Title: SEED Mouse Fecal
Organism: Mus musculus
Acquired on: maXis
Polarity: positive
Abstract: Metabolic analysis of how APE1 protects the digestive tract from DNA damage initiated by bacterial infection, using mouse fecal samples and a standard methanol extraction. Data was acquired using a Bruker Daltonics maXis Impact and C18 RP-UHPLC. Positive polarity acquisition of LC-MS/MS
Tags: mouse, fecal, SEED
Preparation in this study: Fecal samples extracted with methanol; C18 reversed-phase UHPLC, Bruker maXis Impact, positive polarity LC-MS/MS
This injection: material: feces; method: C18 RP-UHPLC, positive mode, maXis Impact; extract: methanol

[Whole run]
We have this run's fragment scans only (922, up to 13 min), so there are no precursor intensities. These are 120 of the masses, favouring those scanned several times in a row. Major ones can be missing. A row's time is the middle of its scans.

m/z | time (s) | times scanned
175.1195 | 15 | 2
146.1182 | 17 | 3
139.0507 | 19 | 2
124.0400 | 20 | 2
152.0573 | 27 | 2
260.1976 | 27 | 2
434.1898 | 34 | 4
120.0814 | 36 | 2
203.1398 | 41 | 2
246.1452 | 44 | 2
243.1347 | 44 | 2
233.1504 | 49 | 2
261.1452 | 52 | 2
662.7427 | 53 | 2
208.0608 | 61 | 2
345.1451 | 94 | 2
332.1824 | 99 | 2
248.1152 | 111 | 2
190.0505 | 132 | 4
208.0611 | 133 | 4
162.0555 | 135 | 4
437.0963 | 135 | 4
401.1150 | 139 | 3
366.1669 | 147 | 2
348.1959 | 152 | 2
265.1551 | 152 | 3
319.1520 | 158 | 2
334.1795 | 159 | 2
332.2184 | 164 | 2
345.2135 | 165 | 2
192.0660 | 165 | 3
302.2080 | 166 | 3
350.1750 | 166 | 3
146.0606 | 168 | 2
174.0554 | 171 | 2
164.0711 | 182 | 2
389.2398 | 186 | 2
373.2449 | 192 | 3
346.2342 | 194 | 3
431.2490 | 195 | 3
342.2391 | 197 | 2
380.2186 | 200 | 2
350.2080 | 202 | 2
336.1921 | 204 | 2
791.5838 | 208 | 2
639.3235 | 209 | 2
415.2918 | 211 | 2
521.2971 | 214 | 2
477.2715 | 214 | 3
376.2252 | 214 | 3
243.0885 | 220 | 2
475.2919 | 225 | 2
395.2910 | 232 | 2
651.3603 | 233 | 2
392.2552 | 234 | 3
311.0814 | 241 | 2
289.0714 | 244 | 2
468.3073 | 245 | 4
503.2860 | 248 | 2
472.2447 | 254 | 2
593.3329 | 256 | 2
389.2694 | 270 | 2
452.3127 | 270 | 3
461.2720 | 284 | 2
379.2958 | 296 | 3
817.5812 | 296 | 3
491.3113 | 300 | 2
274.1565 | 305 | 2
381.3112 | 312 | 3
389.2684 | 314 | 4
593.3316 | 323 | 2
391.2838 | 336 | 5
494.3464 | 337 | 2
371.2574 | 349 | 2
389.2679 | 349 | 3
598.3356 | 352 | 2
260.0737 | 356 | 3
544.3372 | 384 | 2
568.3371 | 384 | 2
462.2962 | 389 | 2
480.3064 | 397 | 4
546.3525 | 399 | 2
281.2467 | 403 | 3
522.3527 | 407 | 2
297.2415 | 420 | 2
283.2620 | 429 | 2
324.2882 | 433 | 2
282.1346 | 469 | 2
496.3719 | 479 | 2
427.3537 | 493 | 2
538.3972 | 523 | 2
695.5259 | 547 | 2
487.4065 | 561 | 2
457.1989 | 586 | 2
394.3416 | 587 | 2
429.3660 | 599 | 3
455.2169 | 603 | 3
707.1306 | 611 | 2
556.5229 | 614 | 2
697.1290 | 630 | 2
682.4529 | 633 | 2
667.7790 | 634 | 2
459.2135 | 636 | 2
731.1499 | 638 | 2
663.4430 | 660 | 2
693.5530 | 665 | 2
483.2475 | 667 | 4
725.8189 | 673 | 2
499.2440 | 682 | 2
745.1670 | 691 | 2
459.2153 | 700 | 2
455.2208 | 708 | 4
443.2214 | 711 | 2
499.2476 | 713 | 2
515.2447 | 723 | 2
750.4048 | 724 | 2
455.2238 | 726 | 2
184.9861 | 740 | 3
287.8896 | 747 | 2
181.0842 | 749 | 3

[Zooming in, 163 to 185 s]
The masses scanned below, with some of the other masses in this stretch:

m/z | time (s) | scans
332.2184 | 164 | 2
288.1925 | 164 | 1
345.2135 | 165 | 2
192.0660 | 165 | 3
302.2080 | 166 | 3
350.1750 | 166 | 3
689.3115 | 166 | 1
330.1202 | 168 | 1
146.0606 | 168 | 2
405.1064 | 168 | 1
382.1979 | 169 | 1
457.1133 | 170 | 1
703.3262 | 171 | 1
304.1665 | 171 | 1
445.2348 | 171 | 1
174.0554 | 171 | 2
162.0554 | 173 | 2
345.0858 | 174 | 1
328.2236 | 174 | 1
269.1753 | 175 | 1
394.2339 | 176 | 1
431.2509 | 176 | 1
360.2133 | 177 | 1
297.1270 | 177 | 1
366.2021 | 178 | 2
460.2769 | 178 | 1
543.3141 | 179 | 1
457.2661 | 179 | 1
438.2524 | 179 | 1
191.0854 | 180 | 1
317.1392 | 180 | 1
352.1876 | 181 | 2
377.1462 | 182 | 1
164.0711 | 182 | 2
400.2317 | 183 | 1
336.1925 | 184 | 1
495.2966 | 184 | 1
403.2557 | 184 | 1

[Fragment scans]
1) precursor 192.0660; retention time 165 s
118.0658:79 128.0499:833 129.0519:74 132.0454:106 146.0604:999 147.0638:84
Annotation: Putatively (2-oxo-2,3-dihydro-1H-indol-3-yl)acetic acid (C10H9NO3, [M+H]+): c12ccccc1C(CC(=O)O)C(=O)N2 Could also be 2-oxo-1,2,3,4-tetrahydroquinoline-4-carboxylic acid (O=C1CC(C(=O)O)c2ccccc2N1). Class: Organoheterocyclic compounds > Indoles and derivatives.
Assigned peaks:
118.0658 C8H8N+ loss of C2H2O3
128.0499 C9H6N+ loss of CH2O2 + H2O
132.0454 C8H6NO+ loss of C2H4O2
146.0604 C9H8NO+ loss of CH2O2

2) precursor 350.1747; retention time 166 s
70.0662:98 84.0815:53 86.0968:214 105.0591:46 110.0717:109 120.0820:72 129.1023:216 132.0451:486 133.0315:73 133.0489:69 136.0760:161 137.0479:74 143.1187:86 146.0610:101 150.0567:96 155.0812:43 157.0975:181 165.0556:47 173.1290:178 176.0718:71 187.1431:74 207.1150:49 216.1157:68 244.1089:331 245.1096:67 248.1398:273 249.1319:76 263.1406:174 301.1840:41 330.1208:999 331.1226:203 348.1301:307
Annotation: Ion C14H28N3O5S+, likely [M+H]+ of C14H27N3O5S; structure open. A better scan would help confirm this.
Assigned peaks:
70.0662 C4H8N+
84.0815 C5H10N+
86.0968 C5H12N+
110.0717 C5H8N3+
120.0820 C8H10N+
129.1023 C6H13N2O+
132.0451 C8H6NO+
133.0315 C5H9O2S+
136.0760 C8H10NO+
143.1187 C7H15N2O+
146.0610 C9H8NO+
155.0812 C7H11N2O2+
157.0975 C7H13N2O2+
165.0556 C9H9O3+
173.1290 C8H17N2O2+
176.0718 C10H10NO2+
187.1431 C9H19N2O2+
248.1398 C13H18N3O2+
Possible structures for C14H27N3O5S [M+H]+ (probability):
Ser-Leu-Met, CSCCC(NC(=O)C(CC(C)C)NC(=O)C(N)CO)C(=O)O, p=8%
Leu-Ser-Met, CSCCC(NC(=O)C(CO)NC(=O)C(N)CC(C)C)C(=O)O, p=4%
Ser-Ile-Met, CCC(C)C(NC(=O)C(N)CO)C(=O)NC(CCSC)C(=O)O, p=4%
Ile-Ser-Met, CCC(C)C(N)C(=O)NC(CO)C(=O)NC(CCSC)C(=O)O, p=4%
none of these, p=80%

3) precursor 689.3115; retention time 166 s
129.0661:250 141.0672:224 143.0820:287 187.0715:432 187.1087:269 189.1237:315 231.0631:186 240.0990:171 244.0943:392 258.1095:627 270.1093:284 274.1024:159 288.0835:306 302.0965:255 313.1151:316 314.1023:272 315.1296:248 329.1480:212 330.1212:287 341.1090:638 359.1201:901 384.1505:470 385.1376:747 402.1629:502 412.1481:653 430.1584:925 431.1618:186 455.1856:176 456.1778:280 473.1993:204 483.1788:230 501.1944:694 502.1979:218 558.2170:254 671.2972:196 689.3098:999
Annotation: Tentative composition C27H45N8O13+.
Assigned peaks:
129.0661 C5H9N2O2+
141.0672 C6H9N2O2+
143.0820 C6H11N2O2+
187.1087 C8H15N2O3+
189.1237 C8H17N2O3+
671.2972 C27H43N8O12+ loss of H2O
689.3098 precursor

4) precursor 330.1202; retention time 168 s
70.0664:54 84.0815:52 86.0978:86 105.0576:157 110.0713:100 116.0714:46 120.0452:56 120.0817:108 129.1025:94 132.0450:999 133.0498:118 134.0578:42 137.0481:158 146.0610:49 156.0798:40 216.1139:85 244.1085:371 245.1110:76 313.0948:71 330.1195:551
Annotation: Tentative composition C15H16N5O4+. A better scan would help confirm this.
Assigned peaks:
70.0664 C4H8N+
84.0815 C5H10N+
110.0713 C5H8N3+
116.0714 C5H10NO2+
120.0452 C7H6NO+
120.0817 C8H10N+
132.0450 C8H6NO+
146.0610 C9H8NO+
156.0798 C11H10N+
216.1139 C12H14N3O+
244.1085 C13H14N3O2+ loss of C2H2N2O2
313.0948 C15H13N4O4+ loss of NH3
330.1195 precursor

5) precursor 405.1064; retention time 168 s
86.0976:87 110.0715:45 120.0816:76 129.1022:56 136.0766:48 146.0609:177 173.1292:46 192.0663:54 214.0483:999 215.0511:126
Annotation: Appears at about the same time as scan 1, and the two masses fit one molecule, C10H9NO3, as [M+H]+ there and [2M+Na]+ here. [2M+Na]+ of C10H9NO3, probably (2-oxo-2,3-dihydro-1H-indol-3-yl)acetic acid, O=C(O)CC1C(O)=Nc2ccccc21. Another ion of the same compound would help confirm this.
Assigned peaks:
120.0816 C8H10N+
136.0766 C8H10NO+
146.0609 C9H8NO+ from *CC1C(O)=Nc2ccccc21
192.0663 C10H10NO3+

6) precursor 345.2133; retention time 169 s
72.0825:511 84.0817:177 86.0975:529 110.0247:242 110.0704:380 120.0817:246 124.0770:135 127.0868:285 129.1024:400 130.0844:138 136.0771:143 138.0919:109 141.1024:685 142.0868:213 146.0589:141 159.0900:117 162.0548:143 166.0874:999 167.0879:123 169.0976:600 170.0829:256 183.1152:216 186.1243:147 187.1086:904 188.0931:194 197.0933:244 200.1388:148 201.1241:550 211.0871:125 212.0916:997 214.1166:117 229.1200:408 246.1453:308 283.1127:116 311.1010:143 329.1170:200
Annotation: Ion C15H29N4O5+, likely [M+H]+ of C15H28N4O5; structure open.
Assigned peaks:
72.0825 C4H10N+
84.0817 C5H10N+
86.0975 C5H12N+
110.0247 C5H4NO2+
110.0704 C5H8N3+
120.0817 C8H10N+
124.0770 C7H10NO+
127.0868 C6H11N2O+
129.1024 C6H13N2O+
136.0771 C8H10NO+
138.0919 C8H12NO+
141.1024 C7H13N2O+
142.0868 C7H12NO2+
162.0548 C9H8NO2+
166.0874 C9H12NO2+
169.0976 C8H13N2O2+
170.0829 C8H12NO3+
186.1243 C8H16N3O2+
187.1086 C8H15N2O3+
188.0931 C8H14NO4+
197.0933 C9H13N2O3+
200.1388 C9H18N3O2+
201.1241 C9H17N2O3+
212.0916 C10H14NO4+
214.1166 C9H16N3O3+
229.1200 C10H17N2O4+
246.1453 C10H20N3O4+ loss of C5H9NO
Possible structures for C15H28N4O5 [M+H]+ (probability):
Val-Asn-Leu, CC(C)CC(NC(=O)C(CC(N)=O)NC(=O)C(N)C(C)C)C(=O)O, p=15%
Val-Asn-Ile, CCC(C)C(NC(=O)C(CC(N)=O)NC(=O)C(N)C(C)C)C(=O)O, p=5%
none of these, p=80%

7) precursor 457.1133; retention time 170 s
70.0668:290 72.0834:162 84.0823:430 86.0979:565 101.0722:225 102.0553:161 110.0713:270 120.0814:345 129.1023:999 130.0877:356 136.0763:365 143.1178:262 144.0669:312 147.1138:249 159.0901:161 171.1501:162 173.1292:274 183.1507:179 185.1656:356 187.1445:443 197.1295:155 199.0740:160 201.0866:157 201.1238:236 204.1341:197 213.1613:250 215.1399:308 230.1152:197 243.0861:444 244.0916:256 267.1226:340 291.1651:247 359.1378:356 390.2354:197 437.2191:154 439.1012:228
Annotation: [M+H]+ of C17H21N4O9P; best candidate, uncertain: flavin mononucleotide, Cc1cc2nc3c(O)nc(=O)nc-3n(CC(O)C(O)C(O)COP(=O)(O)O)c2cc1C. Class: Pteridines and derivatives.
Assigned peaks:
70.0668 C4H8N+
84.0823 C5H10N+
86.0979 C5H12N+
101.0722 C4H9N2O+
102.0553 C4H8NO2+
120.0814 C8H10N+
129.1023 C6H13N2O+
130.0877 C6H12NO2+
136.0763 C8H10NO+
143.1178 C7H15N2O+
147.1138 C6H15N2O2+
173.1292 C8H17N2O2+
201.1238 C9H17N2O3+
359.1378 C17H19N4O5+ loss of H3PO4
439.1012 C17H20N4O8P+ loss of H2O
Possible structures for C17H21N4O9P [M+H]+ (probability):
flavin mononucleotide, Cc1cc2nc3c(O)nc(=O)nc-3n(CC(O)C(O)C(O)COP(=O)(O)O)c2cc1C, p=58%
Cc1cc2nc3c(=O)[nH]c(=O)nc-3n(CC(O)C(OP(=O)(O)O)C(O)CO)c2cc1C, p=4%
none of these, p=38%

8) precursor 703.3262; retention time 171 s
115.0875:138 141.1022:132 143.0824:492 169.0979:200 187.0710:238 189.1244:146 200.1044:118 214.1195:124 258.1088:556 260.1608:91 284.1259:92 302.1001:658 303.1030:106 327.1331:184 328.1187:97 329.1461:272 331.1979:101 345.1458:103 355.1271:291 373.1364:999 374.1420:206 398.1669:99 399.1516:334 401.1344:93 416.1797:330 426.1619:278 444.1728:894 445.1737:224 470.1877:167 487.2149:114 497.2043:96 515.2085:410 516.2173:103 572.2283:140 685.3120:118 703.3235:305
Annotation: Ion C28H47N8O13+, likely [M+H]+ of C28H46N8O13; structure open. Class: Polypeptides.
Assigned peaks:
115.0875 C5H11N2O+
141.1022 C7H13N2O+
143.0824 C6H11N2O2+
169.0979 C8H13N2O2+
189.1244 C8H17N2O3+
200.1044 C8H14N3O3+
214.1195 C9H16N3O3+
685.3120 C28H45N8O12+ loss of H2O
703.3235 precursor

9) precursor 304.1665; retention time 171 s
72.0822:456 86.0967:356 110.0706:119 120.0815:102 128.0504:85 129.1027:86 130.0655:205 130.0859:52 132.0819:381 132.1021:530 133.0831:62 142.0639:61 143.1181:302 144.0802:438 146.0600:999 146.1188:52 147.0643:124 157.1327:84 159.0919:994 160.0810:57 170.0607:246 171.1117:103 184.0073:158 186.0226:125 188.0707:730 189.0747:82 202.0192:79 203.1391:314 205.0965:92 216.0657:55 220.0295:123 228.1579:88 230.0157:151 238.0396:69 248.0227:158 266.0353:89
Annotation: Likely Val-trp, CC(C)C(N)C(=O)NC(Cc1c[nH]c2ccccc12)C(=O)O or a close isomer (C16H21N3O3, [M+H]+). Class: Carboxylic acids and derivatives. A better scan would help confirm this.
Assigned peaks:
72.0822 C4H10N+
86.0967 C5H12N+
110.0706 C5H8N3+
120.0815 C8H10N+
128.0504 C9H6N+
129.1027 C6H13N2O+
130.0655 C9H8N+
130.0859 C6H12NO2+
132.0819 C9H10N+
132.1021 C6H14NO2+
142.0639 C10H8N+
143.1181 C7H15N2O+
144.0802 C10H10N+
146.0600 C9H8NO+
146.1188 C7H16NO2+
157.1327 C8H17N2O+
159.0919 C10H11N2+
170.0607 C11H8NO+
171.1117 C8H15N2O2+
188.0707 C11H10NO2+
205.0965 C11H13N2O2+ loss of C5H9NO
216.0657 C12H10NO3+ loss of C4H12N2

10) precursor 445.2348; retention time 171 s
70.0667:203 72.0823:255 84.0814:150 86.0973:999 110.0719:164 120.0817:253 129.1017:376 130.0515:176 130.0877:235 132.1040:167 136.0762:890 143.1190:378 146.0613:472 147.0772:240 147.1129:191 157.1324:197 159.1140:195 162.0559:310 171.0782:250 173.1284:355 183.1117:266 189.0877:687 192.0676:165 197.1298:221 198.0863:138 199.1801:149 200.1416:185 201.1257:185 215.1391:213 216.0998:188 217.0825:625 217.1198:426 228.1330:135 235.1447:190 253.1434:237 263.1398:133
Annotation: Small ions: 132.1040 C6H14NO2+, 86.0973 C5H12N+, 84.0814 C5H10N+, 72.0823 C4H10N+, 70.0667 C4H8N+. Often a marker: 86.0973 (leucine or isoleucine immonium), 70.0667 (proline immonium); isomers are possible. No formula scored well. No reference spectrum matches.

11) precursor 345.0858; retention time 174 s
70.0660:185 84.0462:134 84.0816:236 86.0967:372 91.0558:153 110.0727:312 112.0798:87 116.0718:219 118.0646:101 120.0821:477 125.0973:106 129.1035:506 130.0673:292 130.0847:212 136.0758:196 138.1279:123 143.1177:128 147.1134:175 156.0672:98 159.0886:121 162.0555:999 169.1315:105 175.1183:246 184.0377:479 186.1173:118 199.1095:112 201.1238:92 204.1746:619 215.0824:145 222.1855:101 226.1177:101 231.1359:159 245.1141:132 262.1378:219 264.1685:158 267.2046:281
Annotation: Tentative composition C18H14N2NaO4+. Another ion of the same compound would help confirm this.

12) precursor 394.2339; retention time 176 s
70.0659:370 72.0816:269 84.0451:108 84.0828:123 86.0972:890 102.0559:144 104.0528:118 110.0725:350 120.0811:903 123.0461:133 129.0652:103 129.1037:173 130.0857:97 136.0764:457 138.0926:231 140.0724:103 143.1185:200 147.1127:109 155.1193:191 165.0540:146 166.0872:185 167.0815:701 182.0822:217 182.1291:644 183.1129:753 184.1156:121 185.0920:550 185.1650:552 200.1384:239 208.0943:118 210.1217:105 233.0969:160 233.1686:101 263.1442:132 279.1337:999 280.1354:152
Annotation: Tentative composition C20H32N3O5+.
Assigned peaks:
70.0659 C4H8N+
72.0816 C4H10N+
84.0451 C4H6NO+
84.0828 C5H10N+
86.0972 C5H12N+
102.0559 C4H8NO2+
110.0725 C5H8N3+
120.0811 C8H10N+
123.0461 C7H7O2+
129.0652 C5H9N2O2+
129.1037 C6H13N2O+
130.0857 C6H12NO2+
136.0764 C8H10NO+
138.0926 C8H12NO+
140.0724 C7H10NO2+
143.1185 C7H15N2O+
147.1127 C6H15N2O2+
155.1193 C8H15N2O+
165.0540 C9H9O3+
166.0872 C9H12NO2+
167.0815 C8H11N2O2+
182.0822 C9H12NO3+
182.1291 C9H16N3O+
183.1129 C9H15N2O2+
185.0920 C8H13N2O3+
185.1650 C10H21N2O+
200.1384 C9H18N3O2+
208.0943 C6H14N3O5+
233.0969 C17H13O+
263.1442 C19H19O+
279.1337 C14H19N2O4+

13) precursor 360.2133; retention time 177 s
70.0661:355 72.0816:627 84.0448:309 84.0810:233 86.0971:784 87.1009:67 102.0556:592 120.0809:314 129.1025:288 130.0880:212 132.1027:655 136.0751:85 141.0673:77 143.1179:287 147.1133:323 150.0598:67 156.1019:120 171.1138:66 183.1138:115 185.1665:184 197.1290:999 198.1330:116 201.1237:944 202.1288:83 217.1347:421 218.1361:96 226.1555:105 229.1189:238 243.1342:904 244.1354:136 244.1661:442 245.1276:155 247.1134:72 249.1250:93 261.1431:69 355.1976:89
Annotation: Ion C16H30N3O6+, likely [M+H]+ of C16H29N3O6; structure open.
Assigned peaks:
70.0661 C4H8N+
72.0816 C4H10N+
84.0448 C4H6NO+
84.0810 C5H10N+
86.0971 C5H12N+
102.0556 C4H8NO2+
120.0809 C8H10N+
129.1025 C6H13N2O+
130.0880 C6H12NO2+
132.1027 C6H14NO2+
136.0751 C8H10NO+
141.0673 C6H9N2O2+
143.1179 C7H15N2O+
147.1133 C6H15N2O2+
156.1019 C8H14NO2+
171.1138 C8H15N2O2+
183.1138 C9H15N2O2+
185.1665 C10H21N2O+
197.1290 C10H17N2O2+
201.1237 C9H17N2O3+
217.1347 C13H17N2O+
226.1555 C11H20N3O2+
229.1189 C10H17N2O4+
243.1342 C11H19N2O4+
244.1661 C11H22N3O3+
245.1276 C14H17N2O2+
249.1250 C13H17N2O3+
261.1431 C11H21N2O5+ loss of C5H9NO
Possible structures for C16H29N3O6 [M+H]+ (probability):
Val-Glu-Leu, CC(C)CC(NC(=O)C(CCC(=O)O)NC(=O)C(N)C(C)C)C(=O)O, p=11%
Glu-Leu-Val, CC(C)CC(NC(=O)C(N)CCC(=O)O)C(=O)NC(C(=O)O)C(C)C, p=6%
Val-Glu-Ile, CCC(C)C(NC(=O)C(CCC(=O)O)NC(=O)C(N)C(C)C)C(=O)O, p=6%
Glu-Val-Leu, CC(C)CC(NC(=O)C(NC(=O)C(N)CCC(=O)O)C(C)C)C(=O)O, p=4%
Glu-Ile-Val, CCC(C)C(NC(=O)C(N)CCC(=O)O)C(=O)NC(C(=O)O)C(C)C, p=3%
none of these, p=70%

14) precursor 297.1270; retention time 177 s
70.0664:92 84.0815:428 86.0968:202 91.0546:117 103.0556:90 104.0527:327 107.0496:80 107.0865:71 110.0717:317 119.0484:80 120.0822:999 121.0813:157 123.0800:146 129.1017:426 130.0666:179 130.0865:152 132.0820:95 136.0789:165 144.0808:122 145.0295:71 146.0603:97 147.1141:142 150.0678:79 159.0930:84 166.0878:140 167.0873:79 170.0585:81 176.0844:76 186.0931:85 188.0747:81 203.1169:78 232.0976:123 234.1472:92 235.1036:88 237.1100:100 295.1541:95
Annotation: Likely H-Met-Phe-OH, CSCCC(N)C(=O)NC(Cc1ccccc1)C(=O)O or a close isomer (C14H20N2O3S, [M+H]+). Class: Carboxylic acids and derivatives. A better scan would help confirm this.
Assigned peaks:
70.0664 C4H8N+
84.0815 C5H10N+
86.0968 C5H12N+
91.0546 C7H7+
103.0556 C8H7+
104.0527 C4H10NS+
107.0496 C7H7O+
107.0865 C8H11+
119.0484 C8H7O+
120.0822 C8H10N+
121.0813 C4H13N2S+
123.0800 C8H11O+
129.1017 C6H13N2O+
130.0666 C9H8N+
130.0865 C6H12NO2+
132.0820 C9H10N+
136.0789 C5H14NOS+
144.0808 C10H10N+
145.0295 C9H5O2+
146.0603 C9H8NO+
147.1141 C6H15N2O2+
159.0930 C10H11N2+
166.0878 C9H12NO2+
170.0585 C11H8NO+
188.0747 C8H14NO2S+
203.1169 C12H15N2O+ loss of C2H6O2S
232.0976 C13H14NO3+
234.1472 C14H20NO2+ loss of HNOS

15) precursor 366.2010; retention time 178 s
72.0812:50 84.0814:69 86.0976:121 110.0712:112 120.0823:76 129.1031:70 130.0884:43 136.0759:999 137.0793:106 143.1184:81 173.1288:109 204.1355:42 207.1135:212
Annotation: Ion C18H28N3O5+, likely [M+H]+ of C18H27N3O5; structure open.
Assigned peaks:
72.0812 C4H10N+
84.0814 C5H10N+
86.0976 C5H12N+
110.0712 C5H8N3+
120.0823 C8H10N+
129.1031 C6H13N2O+
130.0884 C6H12NO2+
136.0759 C8H10NO+
143.1184 C7H15N2O+
173.1288 C8H17N2O2+
204.1355 C8H18N3O3+
207.1135 C11H15N2O2+
Possible structures for C18H27N3O5 [M+H]+ (probability):
Ala-Tyr-Leu, CC(C)CC(NC(=O)C(Cc1ccc(O)cc1)NC(=O)C(C)N)C(=O)O, p=5%
Ala-Tyr-Ile, CCC(C)C(NC(=O)C(Cc1ccc(O)cc1)NC(=O)C(C)N)C(=O)O, p=4%
Tyr-Ala-Leu, CC(C)CC(NC(=O)C(C)NC(=O)C(N)Cc1ccc(O)cc1)C(=O)O, p=4%
none of these, p=87%

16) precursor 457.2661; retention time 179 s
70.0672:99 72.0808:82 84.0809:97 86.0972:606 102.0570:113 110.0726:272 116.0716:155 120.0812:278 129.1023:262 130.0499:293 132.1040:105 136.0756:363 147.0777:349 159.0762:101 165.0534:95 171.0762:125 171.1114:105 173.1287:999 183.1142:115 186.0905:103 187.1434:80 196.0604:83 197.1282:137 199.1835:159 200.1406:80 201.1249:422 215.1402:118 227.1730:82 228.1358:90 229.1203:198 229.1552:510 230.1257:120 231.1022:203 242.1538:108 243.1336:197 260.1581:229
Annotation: Small ions: 132.1040 C6H14NO2+, 116.0716 C5H10NO2+, 102.0570 C4H8NO2+, 86.0972 C5H12N+, 84.0809 C5H10N+, 72.0808 C4H10N+. Often a marker: 86.0972 (leucine or isoleucine immonium); isomers are possible. No formula scored well. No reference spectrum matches.

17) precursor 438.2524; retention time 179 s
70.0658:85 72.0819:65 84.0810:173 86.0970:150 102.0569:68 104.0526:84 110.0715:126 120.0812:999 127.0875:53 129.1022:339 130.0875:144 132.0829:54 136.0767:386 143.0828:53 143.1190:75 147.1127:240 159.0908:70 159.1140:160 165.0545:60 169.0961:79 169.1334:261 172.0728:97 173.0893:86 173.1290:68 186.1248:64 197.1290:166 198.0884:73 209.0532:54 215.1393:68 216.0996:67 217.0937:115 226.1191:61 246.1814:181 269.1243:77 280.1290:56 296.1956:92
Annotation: Small ions: 102.0569 C4H8NO2+, 86.0970 C5H12N+, 84.0810 C5H10N+, 72.0819 C4H10N+, 70.0658 C4H8N+. Often a marker: 86.0970 (leucine or isoleucine immonium), 84.0810 (lysine or pipecolate immonium); isomers are possible. No formula scored well. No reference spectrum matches.

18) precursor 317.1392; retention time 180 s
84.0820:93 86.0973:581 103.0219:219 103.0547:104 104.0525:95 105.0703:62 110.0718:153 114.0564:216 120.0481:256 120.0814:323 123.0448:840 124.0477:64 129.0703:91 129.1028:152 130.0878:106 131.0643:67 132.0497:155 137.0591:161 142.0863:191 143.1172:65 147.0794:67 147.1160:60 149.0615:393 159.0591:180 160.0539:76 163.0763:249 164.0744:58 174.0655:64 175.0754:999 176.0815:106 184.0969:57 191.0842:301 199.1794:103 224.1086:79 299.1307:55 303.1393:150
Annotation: Small ions: 114.0564 C5H8NO2+, 86.0973 C5H12N+, 84.0820 C5H10N+. Often a marker: 86.0973 (leucine or isoleucine immonium); isomers are possible. No formula scored well. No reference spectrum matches.

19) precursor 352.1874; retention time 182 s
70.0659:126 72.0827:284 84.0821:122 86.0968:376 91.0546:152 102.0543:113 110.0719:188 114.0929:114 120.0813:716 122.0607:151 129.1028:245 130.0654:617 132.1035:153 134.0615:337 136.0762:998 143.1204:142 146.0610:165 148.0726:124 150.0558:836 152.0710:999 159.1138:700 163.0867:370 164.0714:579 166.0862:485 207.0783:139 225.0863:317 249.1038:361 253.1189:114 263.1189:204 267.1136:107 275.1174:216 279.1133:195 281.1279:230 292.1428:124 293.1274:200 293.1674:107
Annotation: Ion C17H26N3O5+, likely [M+H]+ of C17H25N3O5; structure open.
Assigned peaks:
70.0659 C4H8N+
72.0827 C4H10N+
84.0821 C5H10N+
86.0968 C5H12N+
91.0546 C7H7+
102.0543 C4H8NO2+
110.0719 C5H8N3+
114.0929 C6H12NO+
120.0813 C8H10N+
122.0607 C7H8NO+
129.1028 C6H13N2O+
130.0654 C9H8N+
132.1035 C6H14NO2+
134.0615 C8H8NO+
136.0762 C8H10NO+
146.0610 C9H8NO+
148.0726 C4H10N3O3+
150.0558 C8H8NO2+
152.0710 C8H10NO2+
159.1138 C7H15N2O2+
163.0867 C9H11N2O+
164.0714 C9H10NO2+
166.0862 C9H12NO2+
225.0863 C10H13N2O4+
249.1038 C16H13N2O+
253.1189 C12H17N2O4+ loss of C5H9NO
263.1189 C17H15N2O+
267.1136 C16H15N2O2+
281.1279 C17H17N2O2+
Possible structures for C17H25N3O5 [M+H]+ (probability):
Val-Ser-Phe, CC(C)C(N)C(=O)NC(CO)C(=O)NC(Cc1ccccc1)C(=O)O, p=15%
Ser-Val-Phe, CC(C)C(NC(=O)C(N)CO)C(=O)NC(Cc1ccccc1)C(=O)O, p=6%
none of these, p=79%

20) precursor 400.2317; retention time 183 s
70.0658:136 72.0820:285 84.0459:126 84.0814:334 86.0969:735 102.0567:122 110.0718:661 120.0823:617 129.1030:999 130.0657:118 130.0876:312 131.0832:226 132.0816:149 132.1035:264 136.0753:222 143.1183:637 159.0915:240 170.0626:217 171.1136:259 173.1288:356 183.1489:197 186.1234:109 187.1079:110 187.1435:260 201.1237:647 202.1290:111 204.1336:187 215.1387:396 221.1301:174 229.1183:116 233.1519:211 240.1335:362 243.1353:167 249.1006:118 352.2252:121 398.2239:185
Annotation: Small ions: 102.0567 C4H8NO2+, 86.0969 C5H12N+, 84.0814 C5H10N+, 84.0459 C4H6NO+, 72.0820 C4H10N+, 70.0658 C4H8N+. Often a marker: 86.0969 (leucine or isoleucine immonium), 84.0814 (lysine or pipecolate immonium); isomers are possible. No formula scored well. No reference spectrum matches.

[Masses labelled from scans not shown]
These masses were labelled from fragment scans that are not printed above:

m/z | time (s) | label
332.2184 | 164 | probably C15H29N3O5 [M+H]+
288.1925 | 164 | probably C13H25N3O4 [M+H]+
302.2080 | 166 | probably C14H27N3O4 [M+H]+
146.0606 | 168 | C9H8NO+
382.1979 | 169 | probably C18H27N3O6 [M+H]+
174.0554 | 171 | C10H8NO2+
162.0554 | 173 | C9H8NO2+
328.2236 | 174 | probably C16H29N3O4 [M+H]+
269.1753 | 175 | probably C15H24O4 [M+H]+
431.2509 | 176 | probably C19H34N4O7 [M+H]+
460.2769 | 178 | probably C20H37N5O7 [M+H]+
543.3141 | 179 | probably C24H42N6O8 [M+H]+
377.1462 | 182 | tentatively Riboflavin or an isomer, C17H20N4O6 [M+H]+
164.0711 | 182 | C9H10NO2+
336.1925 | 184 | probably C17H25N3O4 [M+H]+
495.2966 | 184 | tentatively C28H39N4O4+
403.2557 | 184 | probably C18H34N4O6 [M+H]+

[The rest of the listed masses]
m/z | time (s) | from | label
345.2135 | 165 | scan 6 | probably C15H28N4O5 [M+H]+
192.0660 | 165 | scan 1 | putatively (2-oxo-2,3-dihydro-1H-indol-3-yl)acetic acid or an isomer, C10H9NO3 [M+H]+
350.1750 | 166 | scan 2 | probably C14H27N3O5S [M+H]+
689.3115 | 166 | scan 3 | tentatively C27H45N8O13+
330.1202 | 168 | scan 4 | tentatively C15H16N5O4+
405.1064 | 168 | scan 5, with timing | probably [2M+Na]+ of the molecule that gives 192.0660 (putatively (2-oxo-2,3-dihydro-1H-indol-3-yl)acetic acid or an isomer)
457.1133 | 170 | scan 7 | tentatively flavin mononucleotide, C17H21N4O9P [M+H]+
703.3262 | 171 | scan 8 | probably C28H46N8O13 [M+H]+
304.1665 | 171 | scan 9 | likely Val-trp or an isomer, C16H21N3O3 [M+H]+
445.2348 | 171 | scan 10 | unlabelled
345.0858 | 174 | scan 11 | tentatively C18H14N2NaO4+
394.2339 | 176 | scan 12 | tentatively C20H32N3O5+
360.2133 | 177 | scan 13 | probably C16H29N3O6 [M+H]+
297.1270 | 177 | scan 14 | likely H-Met-Phe-OH or an isomer, C14H20N2O3S [M+H]+
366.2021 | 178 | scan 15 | probably C18H27N3O5 [M+H]+
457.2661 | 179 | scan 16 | unlabelled
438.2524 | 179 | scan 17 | unlabelled
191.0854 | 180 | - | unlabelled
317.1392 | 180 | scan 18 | unlabelled
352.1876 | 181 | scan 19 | probably C17H25N3O5 [M+H]+
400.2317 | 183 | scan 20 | unlabelled

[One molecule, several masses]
- At 165 s, 2 masses probably come from one molecule, putatively (2-oxo-2,3-dihydro-1H-indol-3-yl)acetic acid or an isomer (C10H9NO3): 192.0660 [M+H]+ and 405.1064 [2M+Na]+.